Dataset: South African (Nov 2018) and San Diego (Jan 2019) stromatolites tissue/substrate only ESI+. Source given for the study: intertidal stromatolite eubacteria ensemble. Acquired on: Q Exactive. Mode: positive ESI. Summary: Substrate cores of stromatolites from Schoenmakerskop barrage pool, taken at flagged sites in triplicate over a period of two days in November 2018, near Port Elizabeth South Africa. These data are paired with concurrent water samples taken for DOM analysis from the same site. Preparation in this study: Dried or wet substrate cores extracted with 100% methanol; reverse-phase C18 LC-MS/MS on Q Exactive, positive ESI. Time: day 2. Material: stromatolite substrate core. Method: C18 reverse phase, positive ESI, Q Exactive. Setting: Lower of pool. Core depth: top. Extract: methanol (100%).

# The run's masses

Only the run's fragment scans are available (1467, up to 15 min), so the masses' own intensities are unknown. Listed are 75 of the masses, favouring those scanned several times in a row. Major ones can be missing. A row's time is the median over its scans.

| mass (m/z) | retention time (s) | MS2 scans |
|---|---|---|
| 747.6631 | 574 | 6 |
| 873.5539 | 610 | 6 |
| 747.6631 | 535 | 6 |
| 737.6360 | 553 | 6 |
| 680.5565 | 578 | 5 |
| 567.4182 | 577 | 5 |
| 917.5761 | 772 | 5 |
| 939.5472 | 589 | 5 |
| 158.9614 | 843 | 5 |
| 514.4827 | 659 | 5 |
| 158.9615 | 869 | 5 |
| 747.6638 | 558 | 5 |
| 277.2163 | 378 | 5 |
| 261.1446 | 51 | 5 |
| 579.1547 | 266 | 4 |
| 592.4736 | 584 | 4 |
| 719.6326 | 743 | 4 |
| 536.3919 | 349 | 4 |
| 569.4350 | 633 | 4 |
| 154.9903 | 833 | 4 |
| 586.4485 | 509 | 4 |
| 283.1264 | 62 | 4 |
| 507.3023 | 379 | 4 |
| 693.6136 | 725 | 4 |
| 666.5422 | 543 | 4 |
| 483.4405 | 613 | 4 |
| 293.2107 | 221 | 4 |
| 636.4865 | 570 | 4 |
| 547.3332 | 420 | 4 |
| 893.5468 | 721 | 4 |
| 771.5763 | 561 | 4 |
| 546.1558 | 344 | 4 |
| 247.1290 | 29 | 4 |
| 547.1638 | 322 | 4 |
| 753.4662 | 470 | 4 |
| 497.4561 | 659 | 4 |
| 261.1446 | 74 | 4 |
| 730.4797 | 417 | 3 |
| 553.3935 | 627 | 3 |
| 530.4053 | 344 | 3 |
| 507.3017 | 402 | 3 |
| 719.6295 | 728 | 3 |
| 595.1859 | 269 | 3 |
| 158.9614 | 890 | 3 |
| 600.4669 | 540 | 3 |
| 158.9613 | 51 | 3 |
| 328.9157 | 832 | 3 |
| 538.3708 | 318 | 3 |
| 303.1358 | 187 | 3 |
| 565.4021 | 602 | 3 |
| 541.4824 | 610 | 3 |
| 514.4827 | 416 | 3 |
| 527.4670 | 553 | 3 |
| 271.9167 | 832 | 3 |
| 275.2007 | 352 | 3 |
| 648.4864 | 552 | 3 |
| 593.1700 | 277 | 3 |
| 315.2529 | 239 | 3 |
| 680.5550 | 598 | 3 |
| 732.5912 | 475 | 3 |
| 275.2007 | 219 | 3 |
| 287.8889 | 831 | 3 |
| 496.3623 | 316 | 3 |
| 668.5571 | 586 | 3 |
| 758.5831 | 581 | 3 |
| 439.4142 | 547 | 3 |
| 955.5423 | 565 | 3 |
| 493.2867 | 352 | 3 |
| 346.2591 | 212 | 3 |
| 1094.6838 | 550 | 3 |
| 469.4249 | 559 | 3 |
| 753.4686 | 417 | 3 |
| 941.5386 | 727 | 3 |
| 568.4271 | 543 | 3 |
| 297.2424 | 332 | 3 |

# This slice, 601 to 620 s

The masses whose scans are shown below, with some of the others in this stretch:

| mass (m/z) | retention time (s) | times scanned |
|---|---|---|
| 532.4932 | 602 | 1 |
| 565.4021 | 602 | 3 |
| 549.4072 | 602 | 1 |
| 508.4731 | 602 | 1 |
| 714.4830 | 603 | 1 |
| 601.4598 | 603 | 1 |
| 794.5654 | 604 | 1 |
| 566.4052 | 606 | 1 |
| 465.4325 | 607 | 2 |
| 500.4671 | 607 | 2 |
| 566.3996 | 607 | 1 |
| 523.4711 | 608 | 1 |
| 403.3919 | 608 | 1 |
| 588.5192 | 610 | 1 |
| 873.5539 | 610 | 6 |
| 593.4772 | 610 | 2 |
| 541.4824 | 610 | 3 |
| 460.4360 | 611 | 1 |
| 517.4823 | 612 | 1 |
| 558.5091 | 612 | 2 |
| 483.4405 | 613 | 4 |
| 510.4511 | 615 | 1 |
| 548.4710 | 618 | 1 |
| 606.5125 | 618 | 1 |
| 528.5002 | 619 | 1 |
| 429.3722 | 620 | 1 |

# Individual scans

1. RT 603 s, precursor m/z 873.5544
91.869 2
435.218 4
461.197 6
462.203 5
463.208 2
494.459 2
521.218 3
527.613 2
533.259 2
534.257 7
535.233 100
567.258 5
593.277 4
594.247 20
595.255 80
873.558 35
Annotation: Ion C54H73N4O6+, likely [M+H]+ of C54H72N4O6; structure open. (p = 0.82). Likely class: Tetrapyrroles and derivatives.
Assigned peaks:
- 462.203 = C26H28N3O5+
- 535.233 = C32H31N4O4+
- 567.258 = C33H35N4O5+
- 593.277 = C35H37N4O5+
- 594.247 = C34H34N4O6+•
- 595.255 = C34H35N4O6+
- 873.558 = precursor

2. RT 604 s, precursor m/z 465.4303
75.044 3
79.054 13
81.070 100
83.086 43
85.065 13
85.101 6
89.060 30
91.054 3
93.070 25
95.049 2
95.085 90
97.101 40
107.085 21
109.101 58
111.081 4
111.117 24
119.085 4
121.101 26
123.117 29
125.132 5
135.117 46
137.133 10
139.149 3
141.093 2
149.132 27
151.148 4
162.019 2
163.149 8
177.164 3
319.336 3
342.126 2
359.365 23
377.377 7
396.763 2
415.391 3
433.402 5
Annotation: Ion formula C30H57O3+; adduct and structure open. (p = 0.99).
Assigned peaks:
- 79.054 = C6H7+
- 81.070 = C6H9+
- 83.086 = C6H11+
- 85.065 = C5H9O+
- 85.101 = C6H13+
- 93.070 = C7H9+
- 95.085 = C7H11+
- 97.101 = C7H13+
- 107.085 = C8H11+
- 109.101 = C8H13+
- 111.117 = C8H15+
- 121.101 = C9H13+
- 123.117 = C9H15+
- 125.132 = C9H17+
- 135.117 = C10H15+
- 137.133 = C10H17+
- 149.132 = C11H17+
- 151.148 = C11H19+
- 163.149 = C12H19+
- 377.377 = C26H49O+ loss of C4H8O2

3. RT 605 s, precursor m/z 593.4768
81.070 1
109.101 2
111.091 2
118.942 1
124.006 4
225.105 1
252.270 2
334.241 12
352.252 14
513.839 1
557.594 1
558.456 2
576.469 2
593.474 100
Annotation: Tentative composition C34H66NaO6+. This ion alone may not settle the call.

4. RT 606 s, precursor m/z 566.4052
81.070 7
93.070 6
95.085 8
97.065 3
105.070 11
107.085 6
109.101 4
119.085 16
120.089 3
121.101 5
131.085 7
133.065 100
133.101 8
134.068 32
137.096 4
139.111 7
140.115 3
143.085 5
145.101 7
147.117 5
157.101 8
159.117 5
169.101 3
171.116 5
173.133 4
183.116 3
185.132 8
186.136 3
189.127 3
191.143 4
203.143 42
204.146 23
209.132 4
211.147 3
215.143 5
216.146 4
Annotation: [M+H]+ of C40H52O2; best candidate, uncertain: Canthaxanthin (Euglenanone), CC(C=CC=C(C)C=CC1=C(C)C(=O)CCC1(C)C)=CC=CC=C(C)C=CC=C(C)C=CC1=C(C)C(=O)CCC1(C)C. The selected precursor is its M+1 isotope peak. (p = 0.56)

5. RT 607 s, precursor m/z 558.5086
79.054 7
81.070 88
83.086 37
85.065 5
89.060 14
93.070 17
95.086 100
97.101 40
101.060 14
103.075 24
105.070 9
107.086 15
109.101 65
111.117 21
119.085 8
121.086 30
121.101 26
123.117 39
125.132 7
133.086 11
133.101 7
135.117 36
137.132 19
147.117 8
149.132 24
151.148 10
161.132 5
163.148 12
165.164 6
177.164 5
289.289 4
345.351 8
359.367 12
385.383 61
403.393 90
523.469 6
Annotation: Ion C33H68NO5+, likely [M+NH4]+ of C33H64O5; structure open. (p = 0.82).
Assigned peaks:
- 79.054 = C6H7+
- 81.070 = C6H9+
- 83.086 = C6H11+
- 85.065 = C5H9O+
- 93.070 = C7H9+
- 95.086 = C7H11+
- 97.101 = C7H13+
- 101.060 = C5H9O2+
- 103.075 = C5H11O2+
- 105.070 = C8H9+
- 107.086 = C8H11+
- 109.101 = C8H13+
- 111.117 = C8H15+
- 119.085 = C9H11+
- 121.086 = C5H13O3+
- 121.101 = C9H13+
- 123.117 = C9H15+
- 125.132 = C9H17+
- 133.101 = C10H13+
- 135.117 = C10H15+
- 137.132 = C10H17+
- 147.117 = C11H15+
- 149.132 = C11H17+
- 151.148 = C11H19+
- 161.132 = C12H17+
- 163.148 = C12H19+
- 165.164 = C12H21+
- 177.164 = C13H21+
- 289.289 = C21H37+

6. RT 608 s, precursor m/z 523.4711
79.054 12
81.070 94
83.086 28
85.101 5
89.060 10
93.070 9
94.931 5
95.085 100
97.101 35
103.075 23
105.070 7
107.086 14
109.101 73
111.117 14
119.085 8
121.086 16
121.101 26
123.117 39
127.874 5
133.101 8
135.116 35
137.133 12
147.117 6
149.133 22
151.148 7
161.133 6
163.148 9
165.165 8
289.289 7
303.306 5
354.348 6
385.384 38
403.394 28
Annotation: Appears at about the same time as scan 5, and the two masses fit one molecule, C33H64O5, as [M+NH4]+ there and [M+H-H2O]+ here. The ion is then C33H63O4+.
Assigned peaks:
- 79.054 = C6H7+
- 81.070 = C6H9+
- 83.086 = C6H11+
- 85.101 = C6H13+
- 93.070 = C7H9+
- 95.085 = C7H11+
- 97.101 = C7H13+
- 103.075 = C5H11O2+
- 105.070 = C8H9+
- 107.086 = C8H11+
- 109.101 = C8H13+
- 111.117 = C8H15+
- 119.085 = C9H11+
- 121.086 = C5H13O3+
- 121.101 = C9H13+
- 123.117 = C9H15+
- 133.101 = C10H13+
- 135.116 = C10H15+
- 137.133 = C10H17+
- 147.117 = C11H15+
- 149.133 = C11H17+
- 151.148 = C11H19+
- 161.133 = C12H17+
- 163.148 = C12H19+
- 165.165 = C12H21+
- 289.289 = C21H37+
- 303.306 = C22H39+
- 403.394 = C28H51O+

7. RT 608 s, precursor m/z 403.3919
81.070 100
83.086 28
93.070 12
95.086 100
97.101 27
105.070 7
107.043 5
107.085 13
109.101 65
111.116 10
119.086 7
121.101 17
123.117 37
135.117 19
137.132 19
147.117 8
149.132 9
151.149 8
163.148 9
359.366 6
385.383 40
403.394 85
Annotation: Ion formula C28H51O+; adduct and structure open. (p = 1.00).
Candidates for C28H50O [M+H]+, with the chance of each:
- CCCCCCCCCCCCCCCCCCCCCC=CC=CC=CC=O (in silico): 8%
- not listed: 92%
Assigned peaks:
- 81.070 = C6H9+
- 83.086 = C6H11+
- 93.070 = C7H9+
- 95.086 = C7H11+
- 97.101 = C7H13+
- 105.070 = C8H9+
- 107.085 = C8H11+
- 109.101 = C8H13+
- 111.116 = C8H15+
- 119.086 = C9H11+
- 121.101 = C9H13+
- 123.117 = C9H15+
- 135.117 = C10H15+
- 137.132 = C10H17+
- 147.117 = C11H15+
- 149.132 = C11H17+
- 151.149 = C11H19+
- 163.148 = C12H19+
- 359.366 = C26H47+ loss of C2H4O
- 385.383 = C28H49+ loss of H2O
- 403.394 = precursor

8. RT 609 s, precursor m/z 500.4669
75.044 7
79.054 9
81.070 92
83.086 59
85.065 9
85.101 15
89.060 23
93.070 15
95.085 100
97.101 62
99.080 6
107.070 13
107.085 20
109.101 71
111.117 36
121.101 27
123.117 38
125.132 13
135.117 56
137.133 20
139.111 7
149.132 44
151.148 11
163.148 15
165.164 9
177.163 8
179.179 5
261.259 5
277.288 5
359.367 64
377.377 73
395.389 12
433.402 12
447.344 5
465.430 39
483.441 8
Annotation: Ion C30H62NO4+, likely [M+NH4]+ of C30H58O4; structure open. (p = 0.99).
Assigned peaks:
- 75.044 = C3H7O2+
- 79.054 = C6H7+
- 81.070 = C6H9+
- 83.086 = C6H11+
- 85.065 = C5H9O+
- 85.101 = C6H13+
- 93.070 = C7H9+
- 95.085 = C7H11+
- 97.101 = C7H13+
- 99.080 = C6H11O+
- 107.070 = C4H11O3+
- 107.085 = C8H11+
- 109.101 = C8H13+
- 111.117 = C8H15+
- 121.101 = C9H13+
- 123.117 = C9H15+
- 125.132 = C9H17+
- 135.117 = C10H15+
- 137.133 = C10H17+
- 139.111 = C9H15O+
- 149.132 = C11H17+
- 151.148 = C11H19+
- 163.148 = C12H19+
- 165.164 = C12H21+
- 177.163 = C13H21+
- 179.179 = C13H23+
- 395.389 = C26H51O2+
- 433.402 = C29H53O2+
- 465.430 = C30H57O3+ loss of H2O + NH3
- 483.441 = C30H59O4+ loss of NH3

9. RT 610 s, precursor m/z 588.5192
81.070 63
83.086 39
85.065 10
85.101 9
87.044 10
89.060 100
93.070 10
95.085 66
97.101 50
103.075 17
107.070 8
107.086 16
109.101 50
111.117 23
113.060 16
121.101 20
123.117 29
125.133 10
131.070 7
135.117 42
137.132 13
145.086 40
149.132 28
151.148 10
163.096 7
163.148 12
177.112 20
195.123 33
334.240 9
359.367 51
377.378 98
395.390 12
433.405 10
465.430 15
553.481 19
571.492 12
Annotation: Ion C34H70NO6+, likely [M+NH4]+ of C34H66O6; structure open. (p = 0.87). Likely class: Glycerolipids.
Assigned peaks:
- 81.070 = C6H9+
- 83.086 = C6H11+
- 85.065 = C5H9O+
- 85.101 = C6H13+
- 87.044 = C4H7O2+
- 93.070 = C7H9+
- 95.085 = C7H11+
- 97.101 = C7H13+
- 103.075 = C5H11O2+
- 107.070 = C4H11O3+
- 107.086 = C8H11+
- 109.101 = C8H13+
- 111.117 = C8H15+
- 113.060 = C6H9O2+
- 121.101 = C9H13+
- 123.117 = C9H15+
- 125.133 = C9H17+
- 131.070 = C6H11O3+
- 135.117 = C10H15+
- 137.132 = C10H17+
- 145.086 = C7H13O3+
- 149.132 = C11H17+
- 151.148 = C11H19+
- 163.096 = C7H15O4+
- 163.148 = C12H19+
- 195.123 = C8H19O5+
- 553.481 = C34H65O5+ loss of H2O + NH3
- 571.492 = C34H67O6+ loss of NH3

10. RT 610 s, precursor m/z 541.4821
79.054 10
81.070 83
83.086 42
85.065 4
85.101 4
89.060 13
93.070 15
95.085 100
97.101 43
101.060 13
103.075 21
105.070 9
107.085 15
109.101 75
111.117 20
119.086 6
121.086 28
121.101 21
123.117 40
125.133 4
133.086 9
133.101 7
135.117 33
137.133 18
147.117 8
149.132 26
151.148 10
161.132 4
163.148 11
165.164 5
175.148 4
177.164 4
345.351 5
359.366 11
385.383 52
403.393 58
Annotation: Appears at about the same time as scan 5, and the two masses fit one molecule, C33H64O5, as [M+NH4]+ there and [M+H]+ here. The ion is then C33H65O5+.
Assigned peaks:
- 79.054 = C6H7+
- 81.070 = C6H9+
- 83.086 = C6H11+
- 93.070 = C7H9+
- 95.085 = C7H11+
- 97.101 = C7H13+
- 101.060 = C5H9O2+
- 103.075 = C5H11O2+
- 105.070 = C8H9+
- 107.085 = C8H11+
- 109.101 = C8H13+
- 111.117 = C8H15+
- 119.086 = C9H11+
- 121.086 = C5H13O3+
- 121.101 = C9H13+
- 123.117 = C9H15+
- 125.133 = C9H17+
- 133.101 = C10H13+
- 135.117 = C10H15+
- 137.133 = C10H17+
- 147.117 = C11H15+
- 149.132 = C11H17+
- 151.148 = C11H19+
- 161.132 = C12H17+
- 163.148 = C12H19+
- 165.164 = C12H21+
- 177.164 = C13H21+

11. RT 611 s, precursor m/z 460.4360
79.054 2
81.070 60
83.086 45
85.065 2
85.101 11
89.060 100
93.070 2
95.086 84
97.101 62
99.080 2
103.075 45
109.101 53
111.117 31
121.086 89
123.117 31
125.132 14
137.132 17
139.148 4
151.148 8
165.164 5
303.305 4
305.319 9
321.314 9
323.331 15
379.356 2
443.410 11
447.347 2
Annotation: Ion formula C27H58NO4+; adduct and structure open. (p = 0.98).
Assigned peaks:
- 81.070 = C6H9+
- 83.086 = C6H11+
- 85.101 = C6H13+
- 95.086 = C7H11+
- 97.101 = C7H13+
- 103.075 = C5H11O2+
- 109.101 = C8H13+
- 111.117 = C8H15+
- 121.086 = C5H13O3+
- 123.117 = C9H15+
- 125.132 = C9H17+
- 137.132 = C10H17+
- 139.148 = C10H19+
- 151.148 = C11H19+
- 165.164 = C12H21+
- 443.410 = C27H55O4+ loss of NH3

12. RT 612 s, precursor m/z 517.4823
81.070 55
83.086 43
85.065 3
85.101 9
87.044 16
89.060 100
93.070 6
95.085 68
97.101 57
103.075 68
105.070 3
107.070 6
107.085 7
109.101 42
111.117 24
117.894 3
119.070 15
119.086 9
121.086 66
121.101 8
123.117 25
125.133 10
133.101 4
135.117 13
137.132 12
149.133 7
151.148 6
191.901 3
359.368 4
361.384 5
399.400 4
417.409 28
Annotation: Tentative formulas, best first: C31H65O5+ 0.83. If right, neutral C31H64O5, [M+H]+. Assuming C31H65O5+: fragments: 417.409 C29H53O+, 151.148 C11H19+, 149.133 C11H17+, 137.132 C10H17+, 135.117 C10H15+, 125.133 C9H17+, 123.117 C9H15+, 121.101 C9H13+, 121.086 C5H13O3+, 119.086 C9H11+, 119.070 C5H11O3+, 111.117 C8H15+, 109.101 C8H13+, 107.085 C8H11+, 107.070 C4H11O3+, 103.075 C5H11O2+, 97.101 C7H13+, 95.085 C7H11+, 93.070 C7H9+, 87.044 C4H7O2+, 85.101 C6H13+, 83.086 C6H11+, 81.070 C6H9+.

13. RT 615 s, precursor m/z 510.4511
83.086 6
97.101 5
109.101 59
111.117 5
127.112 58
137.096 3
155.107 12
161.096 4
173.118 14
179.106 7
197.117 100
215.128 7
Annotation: Precursor ion composition C31H60NO4+; no structure assigned.
Assigned peaks:
- 83.086 = C6H11+
- 97.101 = C7H13+
- 109.101 = C8H13+
- 111.117 = C8H15+
- 127.112 = C8H15O+
- 155.107 = C9H15O2+
- 161.096 = C11H13O+
- 173.118 = C9H17O3+
- 179.106 = C11H15O2+
- 197.117 = C11H17O3+
- 215.128 = C11H19O4+

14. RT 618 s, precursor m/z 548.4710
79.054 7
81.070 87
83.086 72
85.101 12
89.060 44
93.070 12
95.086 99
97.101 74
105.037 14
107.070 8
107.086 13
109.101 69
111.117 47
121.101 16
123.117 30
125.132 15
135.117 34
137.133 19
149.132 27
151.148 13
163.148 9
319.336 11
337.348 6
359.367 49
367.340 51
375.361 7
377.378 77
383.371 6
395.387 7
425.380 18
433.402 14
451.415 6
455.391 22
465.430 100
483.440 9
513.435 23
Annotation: Precursor loses H2O + NH3 to 513.435. Tentative formulas, best first: C31H66NO4S+ 0.62. Assuming C31H66NO4S+: fragment formulas: 513.435 C31H61O3S+, 483.440 C30H59O4+, 465.430 C30H57O3+, 455.391 C28H55O2S+, 451.415 C29H55O3+, 433.402 C29H53O2+, 395.387 C26H51O2+, 383.371 C25H51S+, 163.148 C12H19+, 151.148 C11H19+, 149.132 C11H17+, 137.133 C10H17+, 135.117 C10H15+, 125.132 C9H17+, 123.117 C9H15+, 121.101 C9H13+, 111.117 C8H15+, 109.101 C8H13+, 107.086 C8H11+, 107.070 C4H11O3+, 105.037 C4H9OS+, 97.101 C7H13+, 95.086 C7H11+, 93.070 C7H9+, 85.101 C6H13+, 83.086 C6H11+, 81.070 C6H9+, 79.054 C6H7+.

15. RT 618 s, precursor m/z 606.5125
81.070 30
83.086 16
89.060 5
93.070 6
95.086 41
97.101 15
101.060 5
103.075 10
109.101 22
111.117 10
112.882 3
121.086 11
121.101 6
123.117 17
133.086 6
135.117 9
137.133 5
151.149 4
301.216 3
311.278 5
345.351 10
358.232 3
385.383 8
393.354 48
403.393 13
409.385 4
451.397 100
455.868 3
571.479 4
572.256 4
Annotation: By mass alone: 135.117 C10H15+, 133.086 C6H13O3+, 123.117 C9H15+, 121.101 C9H13+, 121.086 C5H13O3+, 111.117 C8H15+, 109.101 C8H13+, 103.075 C5H11O2+, 97.101 C7H13+, 95.086 C7H11+, 93.070 C7H9+, 83.086 C6H11+, 81.070 C6H9+.

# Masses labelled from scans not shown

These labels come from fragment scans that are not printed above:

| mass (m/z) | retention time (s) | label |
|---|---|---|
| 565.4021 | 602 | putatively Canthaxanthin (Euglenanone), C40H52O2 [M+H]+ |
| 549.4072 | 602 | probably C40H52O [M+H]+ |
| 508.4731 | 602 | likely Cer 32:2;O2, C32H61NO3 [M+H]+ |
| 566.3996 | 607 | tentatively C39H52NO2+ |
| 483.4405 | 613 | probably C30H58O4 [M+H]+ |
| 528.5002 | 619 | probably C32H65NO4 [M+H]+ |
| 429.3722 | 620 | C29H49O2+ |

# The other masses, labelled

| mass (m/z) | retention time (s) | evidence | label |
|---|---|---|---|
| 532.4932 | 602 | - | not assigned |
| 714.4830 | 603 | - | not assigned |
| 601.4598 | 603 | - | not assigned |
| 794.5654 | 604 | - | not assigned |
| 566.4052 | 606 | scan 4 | perhaps an isotope peak of C40H53O2+ |
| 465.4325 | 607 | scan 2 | C30H57O3+ |
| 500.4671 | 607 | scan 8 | probably C30H58O4 [M+NH4]+ |
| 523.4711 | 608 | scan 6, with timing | probably [M+H-H2O]+ of the molecule that gives 558.5091 (C33H64O5) |
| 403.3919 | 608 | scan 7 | C28H51O+ |
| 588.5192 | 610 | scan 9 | probably C34H66O6 [M+NH4]+ |
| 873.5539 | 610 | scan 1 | probably C54H72N4O6 [M+H]+ |
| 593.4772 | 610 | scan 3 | tentatively C34H66NaO6+ |
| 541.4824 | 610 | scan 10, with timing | probably [M+H]+ of the molecule that gives 558.5091 (C33H64O5) |
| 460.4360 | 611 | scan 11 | C27H58NO4+ |
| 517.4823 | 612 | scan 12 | not assigned |
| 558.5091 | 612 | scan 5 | probably C33H64O5 [M+NH4]+ |
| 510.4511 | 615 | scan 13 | C31H60NO4+ |
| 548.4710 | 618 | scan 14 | not assigned |
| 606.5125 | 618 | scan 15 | not assigned |

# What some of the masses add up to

- At 612 s, 3 masses probably come from one molecule, C33H64O5: 558.5091 [M+NH4]+, 541.4824 [M+H]+ and 523.4711 [M+H-H2O]+.